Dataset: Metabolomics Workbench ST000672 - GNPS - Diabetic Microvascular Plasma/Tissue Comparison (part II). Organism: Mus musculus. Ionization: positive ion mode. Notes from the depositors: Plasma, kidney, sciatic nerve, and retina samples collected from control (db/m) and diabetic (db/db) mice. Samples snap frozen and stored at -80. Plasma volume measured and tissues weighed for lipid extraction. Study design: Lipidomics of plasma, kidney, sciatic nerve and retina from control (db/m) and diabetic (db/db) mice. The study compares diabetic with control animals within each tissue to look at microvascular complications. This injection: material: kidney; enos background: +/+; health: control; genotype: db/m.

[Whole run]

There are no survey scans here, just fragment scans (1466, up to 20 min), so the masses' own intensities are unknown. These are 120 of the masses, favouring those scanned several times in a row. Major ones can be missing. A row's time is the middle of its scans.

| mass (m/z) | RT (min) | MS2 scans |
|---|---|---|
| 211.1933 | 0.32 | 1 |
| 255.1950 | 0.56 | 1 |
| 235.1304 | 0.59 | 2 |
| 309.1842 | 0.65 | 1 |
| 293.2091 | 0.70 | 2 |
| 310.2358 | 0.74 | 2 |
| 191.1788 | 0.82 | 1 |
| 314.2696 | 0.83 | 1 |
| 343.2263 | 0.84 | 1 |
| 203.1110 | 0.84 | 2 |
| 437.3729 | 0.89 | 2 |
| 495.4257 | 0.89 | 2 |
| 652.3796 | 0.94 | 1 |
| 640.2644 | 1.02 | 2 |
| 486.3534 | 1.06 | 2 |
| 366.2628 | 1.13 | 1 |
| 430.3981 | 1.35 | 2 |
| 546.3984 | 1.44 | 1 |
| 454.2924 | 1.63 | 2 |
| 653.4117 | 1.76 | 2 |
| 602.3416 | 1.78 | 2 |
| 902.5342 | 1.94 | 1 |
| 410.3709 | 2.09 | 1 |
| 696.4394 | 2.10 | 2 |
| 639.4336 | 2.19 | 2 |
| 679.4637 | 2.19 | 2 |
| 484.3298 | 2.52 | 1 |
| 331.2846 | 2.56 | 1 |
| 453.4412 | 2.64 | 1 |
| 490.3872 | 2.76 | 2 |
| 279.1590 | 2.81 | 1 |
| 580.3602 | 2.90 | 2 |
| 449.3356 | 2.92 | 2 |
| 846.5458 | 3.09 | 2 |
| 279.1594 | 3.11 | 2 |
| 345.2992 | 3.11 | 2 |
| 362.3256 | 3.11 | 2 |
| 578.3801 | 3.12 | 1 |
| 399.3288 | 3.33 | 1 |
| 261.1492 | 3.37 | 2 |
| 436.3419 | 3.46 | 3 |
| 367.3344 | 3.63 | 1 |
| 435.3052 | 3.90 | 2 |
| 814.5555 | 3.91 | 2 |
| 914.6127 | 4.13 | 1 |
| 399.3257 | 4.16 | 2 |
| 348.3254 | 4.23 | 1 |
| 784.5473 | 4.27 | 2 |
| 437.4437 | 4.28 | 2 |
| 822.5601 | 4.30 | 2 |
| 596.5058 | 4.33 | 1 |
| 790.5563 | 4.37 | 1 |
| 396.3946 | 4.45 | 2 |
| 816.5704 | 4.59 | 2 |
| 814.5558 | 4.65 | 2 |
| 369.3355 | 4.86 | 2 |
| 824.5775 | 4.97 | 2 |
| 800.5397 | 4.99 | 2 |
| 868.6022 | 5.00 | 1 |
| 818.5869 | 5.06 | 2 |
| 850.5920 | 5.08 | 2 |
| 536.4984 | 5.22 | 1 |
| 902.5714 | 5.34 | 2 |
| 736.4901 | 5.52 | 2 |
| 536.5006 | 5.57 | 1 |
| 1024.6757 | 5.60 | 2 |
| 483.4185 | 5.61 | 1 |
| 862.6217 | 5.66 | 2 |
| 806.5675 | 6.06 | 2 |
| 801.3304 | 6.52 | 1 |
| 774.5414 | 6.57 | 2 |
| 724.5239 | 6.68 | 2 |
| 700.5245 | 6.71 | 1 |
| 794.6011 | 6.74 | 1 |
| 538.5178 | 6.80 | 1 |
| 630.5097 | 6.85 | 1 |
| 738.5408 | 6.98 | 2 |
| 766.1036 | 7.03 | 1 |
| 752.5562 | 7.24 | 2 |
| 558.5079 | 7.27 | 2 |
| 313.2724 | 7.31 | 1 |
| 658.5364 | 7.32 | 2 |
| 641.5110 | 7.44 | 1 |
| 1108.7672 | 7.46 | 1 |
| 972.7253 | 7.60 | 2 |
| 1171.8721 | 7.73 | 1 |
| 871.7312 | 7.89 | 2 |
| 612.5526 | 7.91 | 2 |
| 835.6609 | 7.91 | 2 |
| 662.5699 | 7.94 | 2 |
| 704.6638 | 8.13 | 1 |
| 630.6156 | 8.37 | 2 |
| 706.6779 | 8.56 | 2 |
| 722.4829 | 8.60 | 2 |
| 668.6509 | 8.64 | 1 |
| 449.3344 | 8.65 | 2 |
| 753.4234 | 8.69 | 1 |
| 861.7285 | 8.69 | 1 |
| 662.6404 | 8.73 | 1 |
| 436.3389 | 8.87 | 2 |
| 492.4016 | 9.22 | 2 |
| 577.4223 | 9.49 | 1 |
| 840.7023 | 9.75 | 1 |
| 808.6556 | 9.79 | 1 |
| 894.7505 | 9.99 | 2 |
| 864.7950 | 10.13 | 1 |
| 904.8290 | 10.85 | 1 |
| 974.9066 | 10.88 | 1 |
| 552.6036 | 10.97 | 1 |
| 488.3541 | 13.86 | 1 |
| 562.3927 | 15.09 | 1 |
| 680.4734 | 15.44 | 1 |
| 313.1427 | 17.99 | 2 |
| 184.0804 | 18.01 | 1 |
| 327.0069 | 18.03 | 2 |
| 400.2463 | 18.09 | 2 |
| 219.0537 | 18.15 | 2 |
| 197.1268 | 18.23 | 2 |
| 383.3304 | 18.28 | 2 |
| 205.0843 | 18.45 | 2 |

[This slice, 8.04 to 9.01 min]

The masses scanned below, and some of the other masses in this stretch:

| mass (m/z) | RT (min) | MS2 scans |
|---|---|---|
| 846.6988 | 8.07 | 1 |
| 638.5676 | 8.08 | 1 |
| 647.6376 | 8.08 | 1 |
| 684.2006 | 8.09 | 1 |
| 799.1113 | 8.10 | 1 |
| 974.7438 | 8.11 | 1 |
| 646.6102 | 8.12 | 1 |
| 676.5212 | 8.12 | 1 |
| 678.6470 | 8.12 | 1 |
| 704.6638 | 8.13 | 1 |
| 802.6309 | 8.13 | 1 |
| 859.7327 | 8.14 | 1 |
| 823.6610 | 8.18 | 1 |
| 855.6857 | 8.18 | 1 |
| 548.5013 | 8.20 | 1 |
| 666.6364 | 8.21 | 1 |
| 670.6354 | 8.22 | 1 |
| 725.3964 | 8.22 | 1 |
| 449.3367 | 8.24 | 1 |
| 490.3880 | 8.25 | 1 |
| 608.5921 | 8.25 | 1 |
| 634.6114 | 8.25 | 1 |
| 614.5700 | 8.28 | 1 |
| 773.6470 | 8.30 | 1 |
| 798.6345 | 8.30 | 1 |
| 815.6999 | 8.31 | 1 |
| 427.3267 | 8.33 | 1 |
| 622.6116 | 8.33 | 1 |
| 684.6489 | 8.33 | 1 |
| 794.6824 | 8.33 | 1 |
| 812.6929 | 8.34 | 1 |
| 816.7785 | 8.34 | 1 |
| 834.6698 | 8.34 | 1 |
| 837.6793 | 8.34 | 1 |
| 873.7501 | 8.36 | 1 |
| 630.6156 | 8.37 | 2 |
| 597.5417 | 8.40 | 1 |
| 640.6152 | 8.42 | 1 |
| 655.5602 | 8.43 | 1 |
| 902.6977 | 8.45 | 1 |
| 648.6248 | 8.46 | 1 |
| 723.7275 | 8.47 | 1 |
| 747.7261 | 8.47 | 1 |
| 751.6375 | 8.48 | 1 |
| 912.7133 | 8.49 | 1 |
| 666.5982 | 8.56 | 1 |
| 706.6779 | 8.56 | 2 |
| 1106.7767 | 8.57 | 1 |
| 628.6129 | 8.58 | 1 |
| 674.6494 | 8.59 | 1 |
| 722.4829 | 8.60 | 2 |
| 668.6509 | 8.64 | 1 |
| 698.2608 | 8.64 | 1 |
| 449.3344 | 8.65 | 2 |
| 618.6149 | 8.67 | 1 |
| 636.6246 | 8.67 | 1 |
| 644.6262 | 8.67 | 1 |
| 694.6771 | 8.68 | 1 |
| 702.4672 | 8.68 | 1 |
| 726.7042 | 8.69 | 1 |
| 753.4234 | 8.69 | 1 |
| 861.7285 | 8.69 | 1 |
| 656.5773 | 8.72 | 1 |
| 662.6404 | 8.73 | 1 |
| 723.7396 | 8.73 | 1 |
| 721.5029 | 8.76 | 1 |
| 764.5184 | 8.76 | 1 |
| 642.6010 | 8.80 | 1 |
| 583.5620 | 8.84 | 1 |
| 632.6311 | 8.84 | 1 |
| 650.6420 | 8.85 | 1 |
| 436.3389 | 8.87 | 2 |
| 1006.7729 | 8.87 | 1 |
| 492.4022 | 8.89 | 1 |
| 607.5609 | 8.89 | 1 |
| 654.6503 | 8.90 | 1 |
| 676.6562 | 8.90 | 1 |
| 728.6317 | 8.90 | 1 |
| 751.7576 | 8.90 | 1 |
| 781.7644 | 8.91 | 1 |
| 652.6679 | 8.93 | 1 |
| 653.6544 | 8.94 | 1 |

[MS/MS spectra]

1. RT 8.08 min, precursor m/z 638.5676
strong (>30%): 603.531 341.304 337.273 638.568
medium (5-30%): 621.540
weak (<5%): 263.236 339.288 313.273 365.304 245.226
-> Lipid: DG 18:0_18:2 (C39H72O5, [M+NH4]+).
Annotated peaks:
  m/z 638.568 precursor
  m/z 621.540 C39H73O5+ loss of NH3
  m/z 603.531 C39H71O4+ loss of H2O + NH3
  m/z 341.304 C21H41O3+
  m/z 337.273 C21H37O3+
  m/z 263.236 C18H31O+

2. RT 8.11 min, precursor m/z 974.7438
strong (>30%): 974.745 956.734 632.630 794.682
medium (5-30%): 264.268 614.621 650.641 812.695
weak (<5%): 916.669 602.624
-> Ion C54H104NO13+, likely [M+H]+ of C54H103NO13; structure open. Class: Sphingolipids.
Annotated peaks:
  m/z 974.745 precursor
  m/z 956.734 C54H102NO12+ loss of H2O
  m/z 916.669 C50H94NO13+ loss of C4H10
  m/z 812.695 C48H94NO8+ loss of C6H10O5
  m/z 794.682 C48H92NO7+ loss of C6H12O6
  m/z 650.641 C42H84NO3+
  m/z 632.630 C42H82NO2+
  m/z 614.621 C42H80NO+
  m/z 264.268 C18H34N+

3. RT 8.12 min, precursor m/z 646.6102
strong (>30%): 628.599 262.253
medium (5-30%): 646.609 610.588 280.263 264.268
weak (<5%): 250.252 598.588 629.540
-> Ion C42H80NO3+, likely [M+H]+ of C42H79NO3; structure open. Class: Sphingolipids.
Annotated peaks:
  m/z 646.609 precursor
  m/z 628.599 C42H78NO2+ loss of H2O
  m/z 610.588 C42H76NO+ loss of 2 H2O
  m/z 280.263 C18H34NO+
  m/z 264.268 C18H34N+
  m/z 262.253 C18H32N+
  m/z 250.252 C17H32N+

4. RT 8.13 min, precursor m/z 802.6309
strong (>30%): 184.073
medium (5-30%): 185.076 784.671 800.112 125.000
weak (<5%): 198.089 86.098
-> phosphatidylcholine; PC 37:1; C45H88NO8P; [M+H]+.
Annotated peaks:
  m/z 125.000 C2H6O4P+

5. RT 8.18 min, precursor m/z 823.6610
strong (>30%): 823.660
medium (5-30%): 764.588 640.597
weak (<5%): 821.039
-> Ion C46H93N2NaO6P+, likely [M+Na]+ of C46H93N2O6P; structure open. Class: Sphingolipids.
Annotated peaks:
  m/z 823.660 precursor
  m/z 764.588 C43H84NNaO6P+ loss of C3H9N

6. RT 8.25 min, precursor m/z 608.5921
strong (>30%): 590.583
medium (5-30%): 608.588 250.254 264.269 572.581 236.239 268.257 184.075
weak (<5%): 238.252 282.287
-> Ion C39H78NO3+, likely [M+H]+ of C39H77NO3; structure open. Class: Sphingolipids.
Annotated peaks:
  m/z 590.583 C39H76NO2+ loss of H2O
  m/z 572.581 C39H74NO+ loss of 2 H2O
  m/z 264.269 C18H34N+
  m/z 250.254 C17H32N+
  m/z 236.239 C16H30N+

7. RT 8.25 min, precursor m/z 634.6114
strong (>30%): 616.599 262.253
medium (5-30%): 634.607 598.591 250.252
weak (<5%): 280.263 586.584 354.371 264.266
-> The ion is C41H80NO3+.
Annotated peaks:
  m/z 634.607 precursor
  m/z 616.599 C41H78NO2+ loss of H2O
  m/z 598.591 C41H76NO+ loss of 2 H2O
  m/z 280.263 C18H34NO+
  m/z 262.253 C18H32N+
  m/z 250.252 C17H32N+

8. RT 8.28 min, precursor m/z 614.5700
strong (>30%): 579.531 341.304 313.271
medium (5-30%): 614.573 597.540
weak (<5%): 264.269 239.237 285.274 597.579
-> diacylglycerol; DG 16:0_18:0; C37H72O5; [M+NH4]+.
Annotated peaks:
  m/z 614.573 precursor
  m/z 579.531 C37H71O4+ loss of H2O + NH3
  m/z 341.304 C21H41O3+

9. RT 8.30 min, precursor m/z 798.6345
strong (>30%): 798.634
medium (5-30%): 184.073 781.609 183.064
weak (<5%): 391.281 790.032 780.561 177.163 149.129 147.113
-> Level 4: C46H89NO7P+.
Annotated peaks:
  m/z 798.634 precursor
  m/z 781.609 C46H86O7P+ loss of NH3
  m/z 183.064 C9H11O4+
  m/z 177.163 C13H21+

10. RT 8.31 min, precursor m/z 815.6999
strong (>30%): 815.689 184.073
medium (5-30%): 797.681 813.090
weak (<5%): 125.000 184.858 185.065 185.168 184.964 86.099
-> Fragments are those of a sphingomyelin. Mass fits SM 42:1;O2, C47H95N2O6P, as [M+H]+. Only the total of carbons and double bonds is known.
Annotated peaks:
  m/z 125.000 C2H6O4P+

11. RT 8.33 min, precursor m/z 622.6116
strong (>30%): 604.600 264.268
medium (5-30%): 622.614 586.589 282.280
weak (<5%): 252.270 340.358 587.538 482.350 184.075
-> Level 3: Cer 18:1;O2/22:0 | C40H79NO3 | [M+H]+.
Annotated peaks:
  m/z 622.614 precursor
  m/z 604.600 C40H78NO2+ loss of H2O
  m/z 586.589 C40H76NO+ loss of 2 H2O
  m/z 282.280 C18H36NO+
  m/z 264.268 C18H34N+
  m/z 252.270 C17H34N+

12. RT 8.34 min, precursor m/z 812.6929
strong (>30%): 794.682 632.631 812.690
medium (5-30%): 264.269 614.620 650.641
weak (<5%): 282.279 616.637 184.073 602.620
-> Ion C48H94NO8+, likely [M+H]+ of C48H93NO8; structure open. Class: Sphingolipids.
Annotated peaks:
  m/z 812.690 precursor
  m/z 794.682 C48H92NO7+ loss of H2O
  m/z 650.641 C42H84NO3+ loss of C6H10O5
  m/z 632.631 C42H82NO2+ loss of C6H12O6
  m/z 614.620 C42H80NO+ loss of C6H14O7
  m/z 264.269 C18H34N+

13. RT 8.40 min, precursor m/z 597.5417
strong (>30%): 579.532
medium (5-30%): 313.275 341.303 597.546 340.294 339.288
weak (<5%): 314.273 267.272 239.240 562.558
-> Ion C37H73O5+, likely [M+H]+ of C37H72O5; structure open.
Annotated peaks:
  m/z 597.546 precursor
  m/z 579.532 C37H71O4+ loss of H2O
  m/z 341.303 C21H41O3+
  m/z 339.288 C21H39O3+
  m/z 313.275 C19H37O3+

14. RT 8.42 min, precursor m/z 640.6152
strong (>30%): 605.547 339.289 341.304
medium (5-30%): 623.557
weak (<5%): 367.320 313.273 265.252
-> The ion is C40H82NO4+.

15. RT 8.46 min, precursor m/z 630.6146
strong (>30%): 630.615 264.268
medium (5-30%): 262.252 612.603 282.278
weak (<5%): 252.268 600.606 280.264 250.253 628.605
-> The ion is C42H80NO2+. Class: Sphingolipids.
Annotated peaks:
  m/z 630.615 precursor
  m/z 612.603 C42H78NO+ loss of H2O
  m/z 600.606 C41H78NO+ loss of CH2O
  m/z 282.278 C18H36NO+
  m/z 280.264 C18H34NO+
  m/z 264.268 C18H34N+
  m/z 262.252 C18H32N+
  m/z 252.268 C17H34N+

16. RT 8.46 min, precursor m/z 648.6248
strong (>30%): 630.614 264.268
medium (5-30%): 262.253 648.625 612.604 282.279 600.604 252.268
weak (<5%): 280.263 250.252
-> [M+H]+ of Cer 42:2;O2, C42H81NO3 (rule-based lipid annotation).
Annotated peaks:
  m/z 648.625 precursor
  m/z 630.614 C42H80NO2+ loss of H2O
  m/z 612.604 C42H78NO+ loss of 2 H2O
  m/z 600.604 C41H78NO+ loss of CH4O2
  m/z 282.279 C18H36NO+
  m/z 280.263 C18H34NO+
  m/z 264.268 C18H34N+
  m/z 262.253 C18H32N+
  m/z 252.268 C17H34N+

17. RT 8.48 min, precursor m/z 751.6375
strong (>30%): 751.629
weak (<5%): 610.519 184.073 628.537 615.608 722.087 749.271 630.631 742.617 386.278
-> No formula scored well. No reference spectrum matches.

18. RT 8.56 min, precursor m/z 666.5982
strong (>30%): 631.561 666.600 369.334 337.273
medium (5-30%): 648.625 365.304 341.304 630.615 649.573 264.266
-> The fragments point to diacylglycerol: DG 18:2_20:0, C41H76O5, [M+NH4]+.
Annotated peaks:
  m/z 666.600 precursor
  m/z 649.573 C41H77O5+ loss of NH3
  m/z 631.561 C41H75O4+ loss of H2O + NH3
  m/z 369.334 C23H45O3+
  m/z 365.304 C23H41O3+
  m/z 341.304 C21H41O3+
  m/z 337.273 C21H37O3+

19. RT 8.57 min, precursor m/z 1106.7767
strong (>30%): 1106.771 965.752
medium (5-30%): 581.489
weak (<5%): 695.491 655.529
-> Tentative composition C66H109NO10P+.

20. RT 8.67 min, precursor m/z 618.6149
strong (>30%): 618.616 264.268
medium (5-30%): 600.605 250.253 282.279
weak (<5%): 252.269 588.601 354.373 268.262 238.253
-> The ion is C41H80NO2+. Class: Sphingolipids.
Annotated peaks:
  m/z 618.616 precursor
  m/z 600.605 C41H78NO+ loss of H2O
  m/z 282.279 C18H36NO+
  m/z 264.268 C18H34N+
  m/z 252.269 C17H34N+
  m/z 250.253 C17H32N+

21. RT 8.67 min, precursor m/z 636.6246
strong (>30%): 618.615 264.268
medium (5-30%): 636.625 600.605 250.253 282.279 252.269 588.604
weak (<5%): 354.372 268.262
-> Cer 18:1;O2/23:0, C41H81NO3, [M+H]+; ceramide by its class-specific fragments.
Annotated peaks:
  m/z 636.625 precursor
  m/z 618.615 C41H80NO2+ loss of H2O
  m/z 600.605 C41H78NO+ loss of 2 H2O
  m/z 588.604 C40H78NO+ loss of CH4O2
  m/z 282.279 C18H36NO+
  m/z 264.268 C18H34N+
  m/z 252.269 C17H34N+
  m/z 250.253 C17H32N+

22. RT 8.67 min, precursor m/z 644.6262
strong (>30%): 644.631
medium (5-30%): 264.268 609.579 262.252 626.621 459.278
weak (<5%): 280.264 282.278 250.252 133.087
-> Tentatively the lipid Cer 43:2;O2 (C43H83NO3, [M+H-H2O]+).
Annotated peaks:
  m/z 644.631 precursor
  m/z 626.621 C43H80NO+ loss of H2O
  m/z 282.278 C18H36NO+
  m/z 280.264 C18H34NO+
  m/z 264.268 C18H34N+
  m/z 262.252 C18H32N+
  m/z 250.252 C17H32N+

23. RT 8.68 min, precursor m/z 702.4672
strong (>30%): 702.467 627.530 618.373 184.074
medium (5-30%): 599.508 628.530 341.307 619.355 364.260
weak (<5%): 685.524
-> Tentative composition C37H69NO9P+.
Annotated peaks:
  m/z 702.467 precursor
  m/z 618.373 C31H57NO9P+ loss of C6H12
  m/z 364.260 C18H39NO4P+

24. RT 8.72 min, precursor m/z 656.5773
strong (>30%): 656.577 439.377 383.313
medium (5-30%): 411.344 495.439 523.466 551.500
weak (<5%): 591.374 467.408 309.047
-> Lipid: TG 36:0 (C39H74O6, [M+NH4]+).
Annotated peaks:
  m/z 656.577 precursor
  m/z 551.500 C35H67O4+ loss of C4H11NO2
  m/z 495.439 C31H59O4+ loss of C8H19NO2
  m/z 467.408 C29H55O4+ loss of C10H23NO2
  m/z 439.377 C27H51O4+
  m/z 383.313 C23H43O4+

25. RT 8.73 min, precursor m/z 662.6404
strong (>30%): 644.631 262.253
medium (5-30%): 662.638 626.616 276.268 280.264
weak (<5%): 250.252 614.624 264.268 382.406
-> Comes out with scan 22, and together they fit one molecule, C43H83NO3, as [M+H-H2O]+ there and [M+H]+ here. That would make the ion C43H84NO3+.
Annotated peaks:
  m/z 662.638 precursor
  m/z 644.631 C43H82NO2+ loss of H2O
  m/z 280.264 C18H34NO+
  m/z 276.268 C19H34N+
  m/z 262.253 C18H32N+

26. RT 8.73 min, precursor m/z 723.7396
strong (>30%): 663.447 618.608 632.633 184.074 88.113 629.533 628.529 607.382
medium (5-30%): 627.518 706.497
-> Low-mass fragments fit 88.113 C5H14N+. No formula scored well. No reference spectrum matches.

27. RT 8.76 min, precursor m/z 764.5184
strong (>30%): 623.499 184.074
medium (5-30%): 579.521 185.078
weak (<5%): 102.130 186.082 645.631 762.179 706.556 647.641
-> The ion is C43H75NO8P+.

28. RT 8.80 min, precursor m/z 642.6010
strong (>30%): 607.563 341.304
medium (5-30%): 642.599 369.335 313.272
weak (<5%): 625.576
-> diacylglycerol; DG 36:0; C39H76O5; [M+NH4]+.
Annotated peaks:
  m/z 642.599 precursor
  m/z 625.576 C39H77O5+ loss of NH3
  m/z 607.563 C39H75O4+ loss of H2O + NH3
  m/z 369.335 C23H45O3+
  m/z 341.304 C21H41O3+
  m/z 313.272 C19H37O3+

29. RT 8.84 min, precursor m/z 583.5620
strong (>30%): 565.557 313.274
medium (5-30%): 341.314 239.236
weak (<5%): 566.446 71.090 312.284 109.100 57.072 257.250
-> The ion is C37H75O4+. Class: Glycerolipids.
Annotated peaks:
  m/z 565.557 C37H73O3+ loss of H2O
  m/z 313.274 C19H37O3+
  m/z 239.236 C16H31O+

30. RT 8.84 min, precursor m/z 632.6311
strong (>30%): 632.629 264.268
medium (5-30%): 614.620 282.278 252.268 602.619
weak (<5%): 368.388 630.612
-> The ion is C42H82NO2+. Class: Sphingolipids.
Annotated peaks:
  m/z 632.629 precursor
  m/z 614.620 C42H80NO+ loss of H2O
  m/z 602.619 C41H80NO+ loss of CH2O
  m/z 368.388 C24H50NO+
  m/z 282.278 C18H36NO+
  m/z 264.268 C18H34N+
  m/z 252.268 C17H34N+

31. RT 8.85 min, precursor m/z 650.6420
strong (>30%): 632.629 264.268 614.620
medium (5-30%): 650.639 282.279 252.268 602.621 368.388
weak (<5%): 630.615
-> [M+H]+ of Cer 18:1;O2/24:0, C42H83NO3 (rule-based lipid annotation).
Annotated peaks:
  m/z 650.639 precursor
  m/z 632.629 C42H82NO2+ loss of H2O
  m/z 614.620 C42H80NO+ loss of 2 H2O
  m/z 602.621 C41H80NO+ loss of CH4O2
  m/z 368.388 C24H50NO+
  m/z 282.279 C18H36NO+
  m/z 264.268 C18H34N+
  m/z 252.268 C17H34N+

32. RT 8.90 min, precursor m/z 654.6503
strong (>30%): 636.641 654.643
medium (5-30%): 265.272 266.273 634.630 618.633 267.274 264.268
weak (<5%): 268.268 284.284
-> Neutral losses: H2O to 636.641. Ranked ion formulas (unconfirmed): C45H84NO+, score 0.81. The first would be C45H83NO as [M+H]+. Under C45H84NO+: fragment formulas: 636.641 C45H82N+, 264.268 C18H34N+. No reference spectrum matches.

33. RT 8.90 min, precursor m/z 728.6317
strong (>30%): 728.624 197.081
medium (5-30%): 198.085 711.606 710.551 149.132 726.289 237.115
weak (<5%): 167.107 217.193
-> Neutral losses: NH3 to 711.606. Low-mass fragments fit 149.132 C11H17+. No formula scored well. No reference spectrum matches.

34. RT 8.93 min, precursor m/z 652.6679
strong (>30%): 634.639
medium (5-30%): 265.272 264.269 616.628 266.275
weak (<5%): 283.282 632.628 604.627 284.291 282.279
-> Ranked ion formulas (unconfirmed): C46H86N+, score 0.14. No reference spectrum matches.

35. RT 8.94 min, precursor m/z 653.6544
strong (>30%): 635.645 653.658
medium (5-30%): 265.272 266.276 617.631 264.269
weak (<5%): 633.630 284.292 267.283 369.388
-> Neutral losses: H2O to 635.645. Ranked ion formulas (unconfirmed): C41H85N2O3+, score 0.57; C46H85O+, score 0.42. The first would be C41H84N2O3 as [M+H]+. Under C41H85N2O3+: fragments: 635.645 C41H83N2O2+, 617.631 C41H81N2O+, 264.269 C18H34N+. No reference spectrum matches.

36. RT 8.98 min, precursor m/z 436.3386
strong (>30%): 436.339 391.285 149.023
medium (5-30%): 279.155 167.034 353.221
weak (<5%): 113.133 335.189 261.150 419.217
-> Ion C26H46NO4+, likely [M+NH4]+ of C26H42O4; structure open. Class: Benzene and substituted derivatives.
Annotated peaks:
  m/z 436.339 precursor
  m/z 391.285 C24H39O4+ loss of C2H7N
  m/z 167.034 C8H7O4+
  m/z 149.023 C8H5O3+
  m/z 113.133 C8H17+

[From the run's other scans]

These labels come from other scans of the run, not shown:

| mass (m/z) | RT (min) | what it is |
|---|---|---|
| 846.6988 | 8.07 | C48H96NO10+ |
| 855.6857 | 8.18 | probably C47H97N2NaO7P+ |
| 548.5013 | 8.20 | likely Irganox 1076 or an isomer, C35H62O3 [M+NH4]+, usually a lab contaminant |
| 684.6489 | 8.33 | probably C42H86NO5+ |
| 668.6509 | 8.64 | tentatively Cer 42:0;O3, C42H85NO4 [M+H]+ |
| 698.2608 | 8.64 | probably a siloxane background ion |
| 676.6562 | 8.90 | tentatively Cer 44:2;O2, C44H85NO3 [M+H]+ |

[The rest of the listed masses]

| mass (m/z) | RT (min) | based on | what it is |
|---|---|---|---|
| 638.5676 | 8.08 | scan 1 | DG 18:0_18:2, C39H72O5 [M+NH4]+ |
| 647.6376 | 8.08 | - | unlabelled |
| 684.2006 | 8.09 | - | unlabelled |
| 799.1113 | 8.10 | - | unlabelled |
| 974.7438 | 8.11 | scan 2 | probably C54H103NO13 [M+H]+ |
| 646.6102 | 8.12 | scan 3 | probably C42H79NO3 [M+H]+ |
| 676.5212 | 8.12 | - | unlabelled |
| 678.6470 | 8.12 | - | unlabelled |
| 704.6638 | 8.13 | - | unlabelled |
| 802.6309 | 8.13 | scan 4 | PC 37:1, C45H88NO8P [M+H]+ |
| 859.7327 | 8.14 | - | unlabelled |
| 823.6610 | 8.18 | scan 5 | probably C46H93N2O6P [M+Na]+ |
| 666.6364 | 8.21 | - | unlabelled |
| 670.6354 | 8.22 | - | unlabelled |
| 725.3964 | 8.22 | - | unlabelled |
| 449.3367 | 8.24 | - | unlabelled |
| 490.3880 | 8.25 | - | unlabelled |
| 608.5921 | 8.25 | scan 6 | probably C39H77NO3 [M+H]+ |
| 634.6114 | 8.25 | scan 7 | C41H80NO3+ |
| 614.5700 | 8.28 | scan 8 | DG 16:0_18:0, C37H72O5 [M+NH4]+ |
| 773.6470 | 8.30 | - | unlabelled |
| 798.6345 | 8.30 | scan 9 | C46H89NO7P+ |
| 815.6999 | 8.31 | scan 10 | SM 42:1;O2, C47H95N2O6P [M+H]+ |
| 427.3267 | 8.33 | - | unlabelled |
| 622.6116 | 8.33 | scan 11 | Cer 18:1;O2/22:0, C40H79NO3 [M+H]+ |
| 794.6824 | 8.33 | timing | probably [M+H-H2O]+ of the molecule that gives 812.6929 (C48H93NO8) |
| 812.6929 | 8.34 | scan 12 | probably C48H93NO8 [M+H]+ |
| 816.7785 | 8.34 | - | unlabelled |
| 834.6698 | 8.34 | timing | probably [M+Na]+ of the molecule that gives 812.6929 (C48H93NO8) |
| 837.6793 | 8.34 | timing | probably [M+Na]+ of the molecule that gives 815.6999 (SM 42:1;O2) |
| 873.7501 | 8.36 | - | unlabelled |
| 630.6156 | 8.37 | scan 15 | C42H80NO2+ |
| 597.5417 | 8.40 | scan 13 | probably C37H72O5 [M+H]+ |
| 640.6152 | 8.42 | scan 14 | probably C40H82NO4+ |
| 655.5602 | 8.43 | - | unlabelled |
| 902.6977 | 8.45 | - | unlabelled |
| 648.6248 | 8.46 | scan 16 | Cer 42:2;O2, C42H81NO3 [M+H]+ |
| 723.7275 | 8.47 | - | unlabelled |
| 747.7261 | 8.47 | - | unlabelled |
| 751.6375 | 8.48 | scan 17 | unlabelled |
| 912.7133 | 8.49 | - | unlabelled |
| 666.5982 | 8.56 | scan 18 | DG 18:2_20:0, C41H76O5 [M+NH4]+ |
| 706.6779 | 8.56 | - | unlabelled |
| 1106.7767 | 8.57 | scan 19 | tentatively C66H109NO10P+ |
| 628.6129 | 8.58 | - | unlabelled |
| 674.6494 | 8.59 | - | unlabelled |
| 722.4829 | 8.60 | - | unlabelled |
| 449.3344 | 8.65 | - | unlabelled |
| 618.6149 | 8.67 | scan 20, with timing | probably [M+H-H2O]+ of the molecule that gives 636.6246 (Cer 18:1;O2/23:0) |
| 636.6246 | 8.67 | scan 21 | Cer 18:1;O2/23:0, C41H81NO3 [M+H]+ |
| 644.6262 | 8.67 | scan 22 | tentatively Cer 43:2;O2, C43H83NO3 [M+H-H2O]+ |
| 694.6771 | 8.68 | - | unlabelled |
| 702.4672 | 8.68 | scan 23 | tentatively C37H69NO9P+ |
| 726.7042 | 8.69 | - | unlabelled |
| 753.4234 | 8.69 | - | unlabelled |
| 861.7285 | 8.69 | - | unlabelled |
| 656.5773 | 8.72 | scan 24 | TG 36:0, C39H74O6 [M+NH4]+ |
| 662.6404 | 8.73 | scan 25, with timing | probably [M+H]+ of the molecule that gives 644.6262 (tentatively Cer 43:2;O2) |
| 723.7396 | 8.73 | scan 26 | unlabelled |
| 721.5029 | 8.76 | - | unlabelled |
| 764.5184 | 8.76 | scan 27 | probably C43H75NO8P+ |
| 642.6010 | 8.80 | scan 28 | DG 36:0, C39H76O5 [M+NH4]+ |
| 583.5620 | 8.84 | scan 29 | C37H75O4+ |
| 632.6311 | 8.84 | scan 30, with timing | probably [M+H-H2O]+ of the molecule that gives 650.6420 (Cer 18:1;O2/24:0) |
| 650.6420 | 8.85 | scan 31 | Cer 18:1;O2/24:0, C42H83NO3 [M+H]+ |
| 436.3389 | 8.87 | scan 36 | probably C26H42O4 [M+NH4]+ |
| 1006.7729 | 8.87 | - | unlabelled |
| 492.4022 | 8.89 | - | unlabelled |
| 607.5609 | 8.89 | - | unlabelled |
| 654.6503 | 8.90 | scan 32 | unlabelled |
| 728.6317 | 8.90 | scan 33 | unlabelled |
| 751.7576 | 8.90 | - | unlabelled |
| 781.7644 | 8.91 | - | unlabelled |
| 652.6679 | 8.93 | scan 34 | unlabelled |
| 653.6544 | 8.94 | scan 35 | unlabelled |

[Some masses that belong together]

- At 8.31 min, 2 masses probably come from one molecule, SM 42:1;O2 (C47H95N2O6P): 815.6999 [M+H]+ and 837.6793 [M+Na]+.
- At 8.34 min, 3 masses probably come from one molecule, C48H93NO8: 812.6929 [M+H]+, 834.6698 [M+Na]+ and 794.6824 [M+H-H2O]+.
- At 8.67 min, 2 masses probably come from one molecule, Cer 18:1;O2/23:0 (C41H81NO3): 636.6246 [M+H]+ and 618.6149 [M+H-H2O]+.
- At 8.67 min, 2 masses probably come from one molecule, tentatively Cer 43:2;O2 (C43H83NO3): 644.6262 [M+H-H2O]+ and 662.6404 [M+H]+.
- At 8.85 min, 2 masses probably come from one molecule, Cer 18:1;O2/24:0 (C42H83NO3): 650.6420 [M+H]+ and 632.6311 [M+H-H2O]+.